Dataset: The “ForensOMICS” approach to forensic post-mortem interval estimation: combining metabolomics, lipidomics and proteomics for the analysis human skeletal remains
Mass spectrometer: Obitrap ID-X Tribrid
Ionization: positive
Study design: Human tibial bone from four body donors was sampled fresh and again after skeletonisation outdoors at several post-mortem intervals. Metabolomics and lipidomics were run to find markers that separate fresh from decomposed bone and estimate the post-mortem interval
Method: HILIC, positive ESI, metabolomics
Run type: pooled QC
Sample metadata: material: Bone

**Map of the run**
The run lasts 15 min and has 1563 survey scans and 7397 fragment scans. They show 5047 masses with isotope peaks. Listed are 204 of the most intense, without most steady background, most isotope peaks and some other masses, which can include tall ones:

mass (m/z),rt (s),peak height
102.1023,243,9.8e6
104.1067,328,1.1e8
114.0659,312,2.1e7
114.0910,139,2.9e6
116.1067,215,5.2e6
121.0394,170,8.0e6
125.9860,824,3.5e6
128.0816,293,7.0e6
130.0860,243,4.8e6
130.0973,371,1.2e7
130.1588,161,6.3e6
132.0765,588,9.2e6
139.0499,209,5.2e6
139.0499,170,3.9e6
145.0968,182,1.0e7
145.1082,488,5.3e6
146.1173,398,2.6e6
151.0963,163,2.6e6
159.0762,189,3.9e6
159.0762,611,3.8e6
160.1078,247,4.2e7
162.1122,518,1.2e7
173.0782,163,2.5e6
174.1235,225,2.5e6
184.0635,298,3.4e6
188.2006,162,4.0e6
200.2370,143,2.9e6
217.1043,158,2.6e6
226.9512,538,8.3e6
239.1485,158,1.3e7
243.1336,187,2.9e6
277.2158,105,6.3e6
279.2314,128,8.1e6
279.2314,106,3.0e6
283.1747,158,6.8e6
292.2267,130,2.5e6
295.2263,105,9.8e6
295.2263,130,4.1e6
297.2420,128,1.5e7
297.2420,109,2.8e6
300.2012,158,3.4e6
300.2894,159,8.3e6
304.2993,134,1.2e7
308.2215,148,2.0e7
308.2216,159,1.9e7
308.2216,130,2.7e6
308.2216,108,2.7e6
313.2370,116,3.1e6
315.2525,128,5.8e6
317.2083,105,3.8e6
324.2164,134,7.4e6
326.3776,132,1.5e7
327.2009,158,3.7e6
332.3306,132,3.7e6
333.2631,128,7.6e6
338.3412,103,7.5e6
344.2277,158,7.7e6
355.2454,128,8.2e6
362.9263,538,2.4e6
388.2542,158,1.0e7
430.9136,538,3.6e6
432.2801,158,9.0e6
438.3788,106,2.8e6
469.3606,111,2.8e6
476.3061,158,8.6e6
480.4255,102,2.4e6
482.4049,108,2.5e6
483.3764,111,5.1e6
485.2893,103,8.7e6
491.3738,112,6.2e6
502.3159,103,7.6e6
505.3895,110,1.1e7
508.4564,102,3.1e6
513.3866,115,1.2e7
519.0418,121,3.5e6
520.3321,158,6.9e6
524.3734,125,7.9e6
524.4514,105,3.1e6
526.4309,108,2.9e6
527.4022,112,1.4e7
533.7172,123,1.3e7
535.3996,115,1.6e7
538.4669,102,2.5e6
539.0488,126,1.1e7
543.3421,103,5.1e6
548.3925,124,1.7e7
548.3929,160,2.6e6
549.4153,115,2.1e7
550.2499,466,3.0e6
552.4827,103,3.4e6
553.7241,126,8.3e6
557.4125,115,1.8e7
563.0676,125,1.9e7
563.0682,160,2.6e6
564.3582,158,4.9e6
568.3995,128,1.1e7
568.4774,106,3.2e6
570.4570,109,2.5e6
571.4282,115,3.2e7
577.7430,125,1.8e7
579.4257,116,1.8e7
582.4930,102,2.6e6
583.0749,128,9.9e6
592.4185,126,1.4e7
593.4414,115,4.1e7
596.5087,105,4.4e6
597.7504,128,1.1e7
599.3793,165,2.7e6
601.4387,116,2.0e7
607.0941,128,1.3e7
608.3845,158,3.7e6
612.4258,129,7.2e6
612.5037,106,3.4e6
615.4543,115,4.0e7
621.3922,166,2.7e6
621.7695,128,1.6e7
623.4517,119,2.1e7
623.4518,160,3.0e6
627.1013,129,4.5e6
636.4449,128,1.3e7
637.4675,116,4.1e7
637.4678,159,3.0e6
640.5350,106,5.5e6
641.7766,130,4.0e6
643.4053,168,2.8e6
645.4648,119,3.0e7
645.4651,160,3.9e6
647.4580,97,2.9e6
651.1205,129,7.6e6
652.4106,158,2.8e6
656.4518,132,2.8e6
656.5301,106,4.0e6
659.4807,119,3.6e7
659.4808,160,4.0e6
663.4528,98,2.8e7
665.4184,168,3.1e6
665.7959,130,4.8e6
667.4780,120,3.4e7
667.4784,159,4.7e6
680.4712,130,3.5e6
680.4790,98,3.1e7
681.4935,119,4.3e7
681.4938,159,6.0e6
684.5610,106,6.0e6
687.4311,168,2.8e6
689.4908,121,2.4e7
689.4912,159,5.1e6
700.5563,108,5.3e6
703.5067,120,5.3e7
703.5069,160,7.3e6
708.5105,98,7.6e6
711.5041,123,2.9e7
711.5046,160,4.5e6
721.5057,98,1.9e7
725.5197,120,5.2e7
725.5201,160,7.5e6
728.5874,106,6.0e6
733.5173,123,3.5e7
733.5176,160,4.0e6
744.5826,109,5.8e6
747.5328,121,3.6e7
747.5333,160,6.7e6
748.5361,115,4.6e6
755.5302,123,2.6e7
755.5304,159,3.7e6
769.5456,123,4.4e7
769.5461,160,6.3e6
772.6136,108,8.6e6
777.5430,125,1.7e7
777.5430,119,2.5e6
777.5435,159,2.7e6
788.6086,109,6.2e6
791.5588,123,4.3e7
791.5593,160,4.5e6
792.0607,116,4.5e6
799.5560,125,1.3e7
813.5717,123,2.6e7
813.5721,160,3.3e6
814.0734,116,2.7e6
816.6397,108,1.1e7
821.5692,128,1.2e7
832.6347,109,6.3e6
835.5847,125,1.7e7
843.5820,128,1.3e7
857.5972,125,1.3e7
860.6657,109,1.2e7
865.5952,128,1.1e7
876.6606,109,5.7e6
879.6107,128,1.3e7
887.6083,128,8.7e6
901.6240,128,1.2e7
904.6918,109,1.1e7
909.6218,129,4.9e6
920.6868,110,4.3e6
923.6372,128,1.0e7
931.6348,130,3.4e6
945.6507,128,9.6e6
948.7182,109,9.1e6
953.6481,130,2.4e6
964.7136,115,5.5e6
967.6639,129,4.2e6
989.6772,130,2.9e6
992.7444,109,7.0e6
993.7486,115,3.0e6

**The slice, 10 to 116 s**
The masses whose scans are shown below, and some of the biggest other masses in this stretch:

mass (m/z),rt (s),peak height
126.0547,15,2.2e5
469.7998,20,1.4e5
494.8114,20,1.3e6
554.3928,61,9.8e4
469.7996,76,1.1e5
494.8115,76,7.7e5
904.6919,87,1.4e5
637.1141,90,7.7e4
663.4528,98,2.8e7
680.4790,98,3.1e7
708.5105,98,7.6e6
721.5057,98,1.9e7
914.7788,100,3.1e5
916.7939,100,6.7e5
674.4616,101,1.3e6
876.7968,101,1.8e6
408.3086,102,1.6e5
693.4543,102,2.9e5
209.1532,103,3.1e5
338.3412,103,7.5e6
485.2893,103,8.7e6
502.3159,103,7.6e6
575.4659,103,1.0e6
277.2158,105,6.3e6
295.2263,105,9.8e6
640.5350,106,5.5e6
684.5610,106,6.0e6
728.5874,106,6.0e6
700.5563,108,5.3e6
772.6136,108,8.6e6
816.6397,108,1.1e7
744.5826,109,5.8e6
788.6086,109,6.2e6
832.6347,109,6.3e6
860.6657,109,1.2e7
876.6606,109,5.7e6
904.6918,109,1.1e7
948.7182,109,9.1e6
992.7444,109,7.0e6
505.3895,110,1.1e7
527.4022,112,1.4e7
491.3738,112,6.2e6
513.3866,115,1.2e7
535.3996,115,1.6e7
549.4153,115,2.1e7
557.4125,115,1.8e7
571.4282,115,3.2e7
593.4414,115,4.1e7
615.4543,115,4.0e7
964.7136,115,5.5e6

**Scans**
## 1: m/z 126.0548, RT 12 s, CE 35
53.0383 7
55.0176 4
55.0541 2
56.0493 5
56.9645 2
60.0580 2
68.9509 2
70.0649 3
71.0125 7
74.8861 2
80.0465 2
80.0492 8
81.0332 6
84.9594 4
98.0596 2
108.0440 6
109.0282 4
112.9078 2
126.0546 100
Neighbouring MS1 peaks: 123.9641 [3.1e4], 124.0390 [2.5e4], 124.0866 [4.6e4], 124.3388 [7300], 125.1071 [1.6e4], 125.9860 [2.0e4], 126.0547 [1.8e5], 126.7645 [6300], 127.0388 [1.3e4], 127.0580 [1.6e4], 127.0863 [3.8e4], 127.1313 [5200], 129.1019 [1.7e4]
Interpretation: Composition C6H8NO2+; not identified further.
Peaks:
126.0546: C6H8NO2+ precursor
109.0282: C6H5O2+
108.0440: C6H6NO+
98.0596: C5H8NO+
81.0332: C5H5O+
80.0492: C5H6N+
71.0125: C3H3O2+
70.0649: C4H8N+
56.0493: C3H6N+
55.0541: C4H7+
55.0176: C3H3O+
53.0383: C4H5+

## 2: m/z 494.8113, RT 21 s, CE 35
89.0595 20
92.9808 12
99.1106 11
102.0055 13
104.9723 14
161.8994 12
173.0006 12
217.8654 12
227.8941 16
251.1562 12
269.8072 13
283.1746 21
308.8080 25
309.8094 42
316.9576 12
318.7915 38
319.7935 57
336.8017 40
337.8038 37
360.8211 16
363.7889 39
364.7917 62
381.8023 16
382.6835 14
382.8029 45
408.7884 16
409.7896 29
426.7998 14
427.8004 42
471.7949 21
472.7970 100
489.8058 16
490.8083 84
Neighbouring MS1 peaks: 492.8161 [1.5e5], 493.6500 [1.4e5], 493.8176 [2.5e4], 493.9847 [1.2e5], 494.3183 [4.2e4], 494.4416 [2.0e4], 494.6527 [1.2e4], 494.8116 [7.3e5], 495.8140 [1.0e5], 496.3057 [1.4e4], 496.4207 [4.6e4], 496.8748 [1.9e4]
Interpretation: Likely inorganic or metal-containing ion.

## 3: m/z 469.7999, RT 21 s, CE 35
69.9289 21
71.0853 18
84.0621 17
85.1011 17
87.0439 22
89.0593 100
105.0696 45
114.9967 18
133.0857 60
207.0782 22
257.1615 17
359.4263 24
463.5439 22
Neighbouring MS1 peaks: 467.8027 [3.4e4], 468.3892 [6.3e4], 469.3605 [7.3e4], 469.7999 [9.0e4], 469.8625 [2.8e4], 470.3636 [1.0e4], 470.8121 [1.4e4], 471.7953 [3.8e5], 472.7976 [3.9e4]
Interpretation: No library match. No confident formula. The spectrum may be mixed.

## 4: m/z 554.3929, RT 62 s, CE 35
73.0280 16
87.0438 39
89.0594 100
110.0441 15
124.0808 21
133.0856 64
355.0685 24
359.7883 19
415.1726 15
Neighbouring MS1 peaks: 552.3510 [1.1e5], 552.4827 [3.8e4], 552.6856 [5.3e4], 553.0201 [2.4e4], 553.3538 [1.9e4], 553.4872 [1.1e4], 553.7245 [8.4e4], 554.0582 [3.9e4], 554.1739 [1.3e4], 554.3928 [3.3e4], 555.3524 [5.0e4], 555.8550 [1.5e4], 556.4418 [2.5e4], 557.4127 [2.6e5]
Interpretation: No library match. No confident formula. The spectrum may be mixed.

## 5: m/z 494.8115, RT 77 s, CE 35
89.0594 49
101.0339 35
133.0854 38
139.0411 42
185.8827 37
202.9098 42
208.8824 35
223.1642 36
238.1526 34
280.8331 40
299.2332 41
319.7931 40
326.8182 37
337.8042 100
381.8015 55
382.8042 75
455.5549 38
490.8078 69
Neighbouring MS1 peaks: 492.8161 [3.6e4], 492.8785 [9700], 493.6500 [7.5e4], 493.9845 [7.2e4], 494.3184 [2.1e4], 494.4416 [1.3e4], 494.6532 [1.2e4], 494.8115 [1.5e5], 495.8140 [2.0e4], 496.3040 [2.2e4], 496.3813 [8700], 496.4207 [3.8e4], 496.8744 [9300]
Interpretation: Likely inorganic or metal-containing ion.

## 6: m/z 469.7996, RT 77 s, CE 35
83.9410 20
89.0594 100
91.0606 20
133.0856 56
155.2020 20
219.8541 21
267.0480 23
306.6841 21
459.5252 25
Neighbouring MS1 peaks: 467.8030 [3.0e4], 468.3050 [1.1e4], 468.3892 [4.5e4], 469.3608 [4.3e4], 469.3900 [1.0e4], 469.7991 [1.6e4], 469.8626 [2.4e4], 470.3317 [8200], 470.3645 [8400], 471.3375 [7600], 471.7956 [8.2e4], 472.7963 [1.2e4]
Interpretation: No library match. No confident formula. The spectrum may be mixed.

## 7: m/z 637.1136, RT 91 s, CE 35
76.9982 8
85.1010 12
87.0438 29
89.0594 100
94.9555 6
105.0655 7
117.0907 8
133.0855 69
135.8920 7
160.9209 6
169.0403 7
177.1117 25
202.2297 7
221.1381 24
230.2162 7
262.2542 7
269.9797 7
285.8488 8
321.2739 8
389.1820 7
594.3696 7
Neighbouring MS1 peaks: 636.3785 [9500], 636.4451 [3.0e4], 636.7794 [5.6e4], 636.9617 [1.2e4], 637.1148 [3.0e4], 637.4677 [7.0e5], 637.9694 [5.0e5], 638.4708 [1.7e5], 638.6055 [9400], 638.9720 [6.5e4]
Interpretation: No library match. No confident formula. The spectrum may be mixed.

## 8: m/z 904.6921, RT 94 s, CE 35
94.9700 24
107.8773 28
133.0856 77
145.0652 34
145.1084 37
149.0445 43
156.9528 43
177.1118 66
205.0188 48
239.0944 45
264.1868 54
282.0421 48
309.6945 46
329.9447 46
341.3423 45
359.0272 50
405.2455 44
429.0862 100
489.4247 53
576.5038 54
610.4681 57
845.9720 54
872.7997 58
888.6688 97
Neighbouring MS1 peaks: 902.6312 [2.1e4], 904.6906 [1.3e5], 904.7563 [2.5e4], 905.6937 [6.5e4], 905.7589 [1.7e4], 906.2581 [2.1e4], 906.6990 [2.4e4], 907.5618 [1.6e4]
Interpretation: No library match. No confident formula.

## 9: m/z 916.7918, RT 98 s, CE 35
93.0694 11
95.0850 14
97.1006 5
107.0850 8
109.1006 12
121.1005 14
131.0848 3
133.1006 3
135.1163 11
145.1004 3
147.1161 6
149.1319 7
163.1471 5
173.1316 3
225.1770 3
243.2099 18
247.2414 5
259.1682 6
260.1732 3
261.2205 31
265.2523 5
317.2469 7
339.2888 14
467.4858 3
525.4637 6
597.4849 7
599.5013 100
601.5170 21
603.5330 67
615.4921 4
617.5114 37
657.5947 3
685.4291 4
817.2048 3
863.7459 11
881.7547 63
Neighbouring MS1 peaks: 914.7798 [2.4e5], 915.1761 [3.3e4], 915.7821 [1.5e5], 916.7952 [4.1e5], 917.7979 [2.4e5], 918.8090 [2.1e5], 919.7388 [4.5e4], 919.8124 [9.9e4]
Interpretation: [M+NH4]+ of C57H102O7. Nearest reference: TG 54:4;O; the fit is partial. Class: triacylglycerol.
Peaks:
881.7547: C57H101O6+
863.7459: C57H99O5+
617.5114: C39H69O5+
603.5330: C39H71O4+
601.5170: C39H69O4+
599.5013: C39H67O4+
339.2888: C21H39O3+
317.2469: C21H33O2+
265.2523: C18H33O+
261.2205: C18H29O+
247.2414: C18H31+
243.2099: C18H27+
163.1471: C12H19+
149.1319: C11H17+
135.1163: C10H15+
121.1005: C9H13+
97.1006: C7H13+

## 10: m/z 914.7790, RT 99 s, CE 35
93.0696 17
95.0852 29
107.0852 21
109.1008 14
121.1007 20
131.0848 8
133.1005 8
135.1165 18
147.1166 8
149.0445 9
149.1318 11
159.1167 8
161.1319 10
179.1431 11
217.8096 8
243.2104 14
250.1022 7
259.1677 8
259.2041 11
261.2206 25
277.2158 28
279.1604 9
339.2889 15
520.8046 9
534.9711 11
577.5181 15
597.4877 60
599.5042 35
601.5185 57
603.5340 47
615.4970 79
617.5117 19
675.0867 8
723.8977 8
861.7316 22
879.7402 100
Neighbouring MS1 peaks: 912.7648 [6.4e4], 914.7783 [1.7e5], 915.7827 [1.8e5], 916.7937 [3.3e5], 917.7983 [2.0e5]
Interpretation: C57H104NO7+; most likely C57H100O7 as [M+NH4]+. No structure assigned. Class: Glycerolipids.
Peaks:
879.7402: C57H99O6+
861.7316: C57H97O5+
617.5117: C39H69O5+
615.4970: C39H67O5+
603.5340: C39H71O4+
601.5185: C39H69O4+
597.4877: C39H65O4+
577.5181: C37H69O4+
339.2889: C21H39O3+
277.2158: C18H29O2+
261.2206: C18H29O+
259.2041: C18H27O+
259.1677: C17H23O2+
243.2104: C18H27+
179.1431: C12H19O+
161.1319: C12H17+
159.1167: C12H15+
149.1318: C11H17+
149.0445: C5H9O5+
147.1166: C11H15+
135.1165: C10H15+
133.1005: C10H13+
131.0848: C10H11+
121.1007: C9H13+
109.1008: C8H13+
107.0852: C8H11+
95.0852: C7H11+
93.0696: C7H9+

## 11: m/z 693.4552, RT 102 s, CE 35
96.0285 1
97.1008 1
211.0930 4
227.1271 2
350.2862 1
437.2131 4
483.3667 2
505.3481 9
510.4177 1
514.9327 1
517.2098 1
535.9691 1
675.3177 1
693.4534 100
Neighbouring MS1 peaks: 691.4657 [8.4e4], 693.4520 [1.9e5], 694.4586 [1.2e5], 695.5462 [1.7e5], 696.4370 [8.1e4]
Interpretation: Tentative composition C37H66NaO10+.
Peaks:
693.4534: C37H66NaO10+ precursor
505.3481: C28H50NaO6+
483.3667: C28H51O6+
437.2131: C21H34NaO8+
227.1271: C12H19O4+
211.0930: C9H16NaO4+
97.1008: C7H13+

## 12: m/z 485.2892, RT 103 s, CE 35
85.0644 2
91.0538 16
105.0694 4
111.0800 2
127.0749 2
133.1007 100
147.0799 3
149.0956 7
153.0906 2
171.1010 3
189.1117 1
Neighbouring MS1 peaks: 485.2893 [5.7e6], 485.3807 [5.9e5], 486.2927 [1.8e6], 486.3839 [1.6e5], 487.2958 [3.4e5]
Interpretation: C29H40O6, [M+H]+: CCCc1ccc(C2OC(C(O)CO)C3OC(c4ccc(CCC)cc4)OC(CCC)C3O2)cc1 or an isomer (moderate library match). Belongs to Benzenoids > Benzene and substituted derivatives.
Peaks:
153.0906: C9H13O2+
149.0956: C10H13O+
147.0799: C10H11O+
133.1007: C10H13+
111.0800: C7H11O+
105.0694: C8H9+
91.0538: C7H7+

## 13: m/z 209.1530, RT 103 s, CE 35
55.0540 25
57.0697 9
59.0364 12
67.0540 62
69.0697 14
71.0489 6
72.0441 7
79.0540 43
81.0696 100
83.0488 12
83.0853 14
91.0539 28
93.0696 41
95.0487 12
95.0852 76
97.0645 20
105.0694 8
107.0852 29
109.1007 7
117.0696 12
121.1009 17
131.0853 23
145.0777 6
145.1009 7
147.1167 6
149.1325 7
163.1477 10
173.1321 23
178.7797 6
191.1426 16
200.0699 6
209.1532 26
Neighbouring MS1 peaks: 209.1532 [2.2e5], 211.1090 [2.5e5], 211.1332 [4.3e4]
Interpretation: Composition C13H21O2+; not identified further.
Peaks:
209.1532: C13H21O2+ precursor
191.1426: C13H19O+
173.1321: C13H17+
163.1477: C12H19+
149.1325: C11H17+
147.1167: C11H15+
145.1009: C11H13+
131.0853: C10H11+
121.1009: C9H13+
109.1007: C8H13+
107.0852: C8H11+
105.0694: C8H9+
97.0645: C6H9O+
95.0852: C7H11+
95.0487: C6H7O+
93.0696: C7H9+
91.0539: C7H7+
83.0853: C6H11+
83.0488: C5H7O+
81.0696: C6H9+
79.0540: C6H7+
71.0489: C4H7O+
69.0697: C5H9+
67.0540: C5H7+
57.0697: C4H9+
55.0540: C4H7+

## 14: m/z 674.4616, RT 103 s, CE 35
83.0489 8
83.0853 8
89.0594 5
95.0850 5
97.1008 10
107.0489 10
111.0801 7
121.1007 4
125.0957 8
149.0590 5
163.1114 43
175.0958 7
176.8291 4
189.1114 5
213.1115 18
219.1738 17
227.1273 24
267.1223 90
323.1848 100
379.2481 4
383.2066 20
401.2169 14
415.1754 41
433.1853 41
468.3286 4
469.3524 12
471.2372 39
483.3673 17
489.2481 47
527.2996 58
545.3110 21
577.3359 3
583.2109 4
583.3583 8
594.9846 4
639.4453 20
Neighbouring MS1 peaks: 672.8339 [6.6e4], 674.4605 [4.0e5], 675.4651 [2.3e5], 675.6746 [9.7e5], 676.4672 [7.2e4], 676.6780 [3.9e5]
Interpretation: Tentatively CC(C)(C)c1cc(CCC(=O)OCC(CO)(CO)COC(=O)CCc2cc(C(C)(C)C)c(O)c(C(C)(C)C)c2)cc(C(C)(C)C)c1O (C39H60O8, [M+NH4]+). Class: Benzene and substituted derivatives.
Peaks:
639.4453: C39H61NO6+•
489.2481: C27H37O8+
483.3673: C28H51O6+
469.3524: C27H49O6+
433.1853: C23H29O8+
401.2169: C20H33O8+
383.2066: C23H29NO4+•
323.1848: C18H27O5+
267.1223: C14H19O5+
227.1273: C12H19O4+
219.1738: C15H23O+
213.1115: C11H17O4+
189.1114: C9H17O4+
175.0958: C8H15O4+
163.1114: C11H15O+
149.0590: C9H9O2+
125.0957: C8H13O+
121.1007: C9H13+
111.0801: C7H11O+
107.0489: C7H7O+
97.1008: C7H13+
95.0850: C7H11+
83.0853: C6H11+
83.0489: C5H7O+
Chance of each structure for C39H60O8 [M+NH4]+:
CC(C)(C)c1cc(CCC(=O)OCC(CO)(CO)COC(=O)CCc2cc(C(C)(C)C)c(O)c(C(C)(C)C)c2)cc(C(C)(C)C)c1O (0.55)
other (0.45)

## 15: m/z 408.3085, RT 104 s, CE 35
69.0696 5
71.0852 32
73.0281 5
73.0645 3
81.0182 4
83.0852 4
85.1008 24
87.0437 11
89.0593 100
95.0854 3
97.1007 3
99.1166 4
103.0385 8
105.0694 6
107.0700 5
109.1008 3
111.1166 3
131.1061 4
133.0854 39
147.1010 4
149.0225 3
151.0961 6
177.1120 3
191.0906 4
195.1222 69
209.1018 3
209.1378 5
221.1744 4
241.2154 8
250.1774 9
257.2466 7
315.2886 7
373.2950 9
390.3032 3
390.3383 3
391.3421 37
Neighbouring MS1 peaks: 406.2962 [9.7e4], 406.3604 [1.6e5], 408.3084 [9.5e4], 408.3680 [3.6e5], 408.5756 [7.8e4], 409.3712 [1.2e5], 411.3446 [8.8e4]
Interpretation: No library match. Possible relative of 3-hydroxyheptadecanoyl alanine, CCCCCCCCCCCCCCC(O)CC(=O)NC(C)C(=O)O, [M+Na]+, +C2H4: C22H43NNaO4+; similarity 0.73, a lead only. No confident formula. The spectrum may be mixed.

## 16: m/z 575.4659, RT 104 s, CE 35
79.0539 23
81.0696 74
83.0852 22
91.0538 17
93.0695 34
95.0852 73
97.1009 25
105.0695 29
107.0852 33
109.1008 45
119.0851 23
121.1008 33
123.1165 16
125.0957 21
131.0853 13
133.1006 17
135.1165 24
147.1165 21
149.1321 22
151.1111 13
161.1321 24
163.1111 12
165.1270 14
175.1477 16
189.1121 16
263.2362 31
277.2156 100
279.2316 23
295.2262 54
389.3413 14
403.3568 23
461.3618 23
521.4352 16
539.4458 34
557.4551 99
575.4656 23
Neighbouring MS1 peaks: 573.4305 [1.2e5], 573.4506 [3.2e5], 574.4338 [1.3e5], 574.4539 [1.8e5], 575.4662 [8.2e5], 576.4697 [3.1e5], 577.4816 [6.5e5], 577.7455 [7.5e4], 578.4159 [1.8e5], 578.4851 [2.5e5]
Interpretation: Tentative composition C36H63O5+.
Peaks:
575.4656: C36H63O5+ precursor
557.4551: C36H61O4+
539.4458: C36H59O3+
521.4352: C36H57O2+
461.3618: C29H49O4+
403.3568: C27H47O2+
389.3413: C26H45O2+
295.2262: C18H31O3+
279.2316: C18H31O2+
277.2156: C18H29O2+
263.2362: C18H31O+
189.1121: C9H17O4+
175.1477: C13H19+
165.1270: C11H17O+
163.1111: C11H15O+
161.1321: C12H17+
151.1111: C10H15O+
149.1321: C11H17+
147.1165: C11H15+
135.1165: C10H15+
133.1006: C10H13+
131.0853: C10H11+
125.0957: C8H13O+
123.1165: C9H15+
121.1008: C9H13+
119.0851: C9H11+
109.1008: C8H13+
107.0852: C8H11+
105.0695: C8H9+
97.1009: C7H13+
95.0852: C7H11+
93.0695: C7H9+
91.0538: C7H7+
83.0852: C6H11+
81.0696: C6H9+
79.0539: C6H7+

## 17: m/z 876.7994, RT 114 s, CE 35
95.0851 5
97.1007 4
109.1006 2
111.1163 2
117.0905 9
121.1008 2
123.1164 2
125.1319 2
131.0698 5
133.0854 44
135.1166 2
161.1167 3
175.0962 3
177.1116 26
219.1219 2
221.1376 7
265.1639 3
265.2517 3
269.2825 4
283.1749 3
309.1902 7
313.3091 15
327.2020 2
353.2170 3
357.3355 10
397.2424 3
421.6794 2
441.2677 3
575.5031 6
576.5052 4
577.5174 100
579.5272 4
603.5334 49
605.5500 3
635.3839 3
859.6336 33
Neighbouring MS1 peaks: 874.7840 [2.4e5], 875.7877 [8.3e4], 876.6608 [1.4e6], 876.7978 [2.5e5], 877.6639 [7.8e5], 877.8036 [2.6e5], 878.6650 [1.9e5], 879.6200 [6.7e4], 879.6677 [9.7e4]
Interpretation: Tentative composition C55H106NO6+. The spectrum may be mixed.
Peaks:
603.5334: C39H71O4+
577.5174: C37H69O4+
575.5031: C37H67O4+
357.3355: C22H45O3+
313.3091: C20H41O2+
131.0698: C6H11O3+
117.0905: C6H13O2+
97.1007: C7H13+
95.0851: C7H11+

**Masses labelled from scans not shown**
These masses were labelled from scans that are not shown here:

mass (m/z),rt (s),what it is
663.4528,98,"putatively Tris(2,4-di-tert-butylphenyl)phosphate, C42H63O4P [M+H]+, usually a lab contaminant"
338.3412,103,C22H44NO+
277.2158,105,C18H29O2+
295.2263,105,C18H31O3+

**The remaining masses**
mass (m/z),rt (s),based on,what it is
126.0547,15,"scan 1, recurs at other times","C6H8NO2+ (perhaps background, or a peak's tail)"
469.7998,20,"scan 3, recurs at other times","no label (perhaps background, or a peak's tail)"
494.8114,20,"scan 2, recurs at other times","probably an inorganic or metal-containing ion (perhaps background, or a peak's tail)"
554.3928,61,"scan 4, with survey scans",probably an isotope peak of 554.0586
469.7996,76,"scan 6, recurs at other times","no label (perhaps background, or a peak's tail)"
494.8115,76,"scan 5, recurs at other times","probably an inorganic or metal-containing ion (perhaps background, or a peak's tail)"
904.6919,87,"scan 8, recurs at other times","no label (perhaps background, or a peak's tail)"
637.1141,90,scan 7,no label
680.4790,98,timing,"probably [M+NH4]+ of the molecule that gives 663.4528 (putatively Tris(2,4-di-tert-butylphenyl)phosphate), usually a lab contaminant"
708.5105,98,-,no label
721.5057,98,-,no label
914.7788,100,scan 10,probably C57H100O7 [M+NH4]+
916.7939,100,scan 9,"tentatively TG 54:4;O or an isomer, C57H102O7 [M+NH4]+"
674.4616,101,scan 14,"tentatively CC(C)(C)c1cc(CCC(=O)OCC(CO)(CO)COC(=O)CCc2cc(C(C)(C)C)c(O)c(C(C)(C)C)c2)cc(C(C)(C)C)c1O, C39H60O8 [M+NH4]+, usually a lab contaminant"
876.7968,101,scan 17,tentatively C55H106NO6+ (the spectrum may be mixed)
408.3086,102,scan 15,no label
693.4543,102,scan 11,tentatively C37H66NaO10+
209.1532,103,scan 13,C13H21O2+
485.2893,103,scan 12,"tentatively CCCc1ccc(C2OC(C(O)CO)C3OC(c4ccc(CCC)cc4)OC(CCC)C3O2)cc1 or an isomer, C29H40O6 [M+H]+"
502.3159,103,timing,probably [M+NH4]+ of the molecule that gives 485.2893 (C29H40O6)
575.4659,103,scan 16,tentatively C36H63O5+
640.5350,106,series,"probably an ethoxylated polymer, one of a series 44.026 Da apart in neutral mass"
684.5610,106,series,"probably an ethoxylated polymer, one of a series 44.026 Da apart in neutral mass"
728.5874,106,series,"probably an ethoxylated polymer, one of a series 44.026 Da apart in neutral mass"
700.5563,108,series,"probably an ethoxylated polymer, one of a series 44.026 Da apart in neutral mass"
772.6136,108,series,"probably an ethoxylated polymer, one of a series 44.026 Da apart in neutral mass"
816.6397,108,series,"probably an ethoxylated polymer, one of a series 44.026 Da apart in neutral mass"
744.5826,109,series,"probably an ethoxylated polymer, one of a series 44.026 Da apart in neutral mass"
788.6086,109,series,"probably an ethoxylated polymer, one of a series 44.026 Da apart in neutral mass"
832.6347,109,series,"probably an ethoxylated polymer, one of a series 44.026 Da apart in neutral mass"
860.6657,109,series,"probably an ethoxylated polymer, one of a series 44.026 Da apart in neutral mass"
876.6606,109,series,"probably an ethoxylated polymer, one of a series 44.026 Da apart in neutral mass"
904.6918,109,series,"probably an ethoxylated polymer, one of a series 44.026 Da apart in neutral mass"
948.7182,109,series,"probably an ethoxylated polymer, one of a series 44.026 Da apart in neutral mass"
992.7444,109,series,"probably an ethoxylated polymer, one of a series 44.026 Da apart in neutral mass"
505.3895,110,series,"probably an ethoxylated polymer, one of a series 44.026 Da apart in neutral mass"
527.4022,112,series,"probably an ethoxylated polymer, one of a series 44.026 Da apart in neutral mass"
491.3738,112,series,"probably an ethoxylated polymer, one of a series 44.026 Da apart in neutral mass"
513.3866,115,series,"probably an ethoxylated polymer, one of a series 44.026 Da apart in neutral mass"
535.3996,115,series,"probably an ethoxylated polymer, one of a series 44.026 Da apart in neutral mass"
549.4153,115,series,"probably an ethoxylated polymer, one of a series 44.026 Da apart in neutral mass"
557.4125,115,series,"probably an ethoxylated polymer, one of a series 44.026 Da apart in neutral mass"
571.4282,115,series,"probably an ethoxylated polymer, one of a series 44.026 Da apart in neutral mass"
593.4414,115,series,"probably an ethoxylated polymer, one of a series 44.026 Da apart in neutral mass"
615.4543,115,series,"probably an ethoxylated polymer, one of a series 44.026 Da apart in neutral mass"
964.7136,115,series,"probably an ethoxylated polymer, one of a series 44.026 Da apart in neutral mass"

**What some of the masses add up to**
- At 98 s, 2 masses probably come from one molecule, putatively Tris(2,4-di-tert-butylphenyl)phosphate (C42H63O4P), usually a lab contaminant: 663.4528 [M+H]+ and 680.4790 [M+NH4]+.
- At 103 s, 2 masses probably come from one molecule, tentatively CCCc1ccc(C2OC(C(O)CO)C3OC(c4ccc(CCC)cc4)OC(CCC)C3O2)cc1 or an isomer (C29H40O6): 485.2893 [M+H]+ and 502.3159 [M+NH4]+.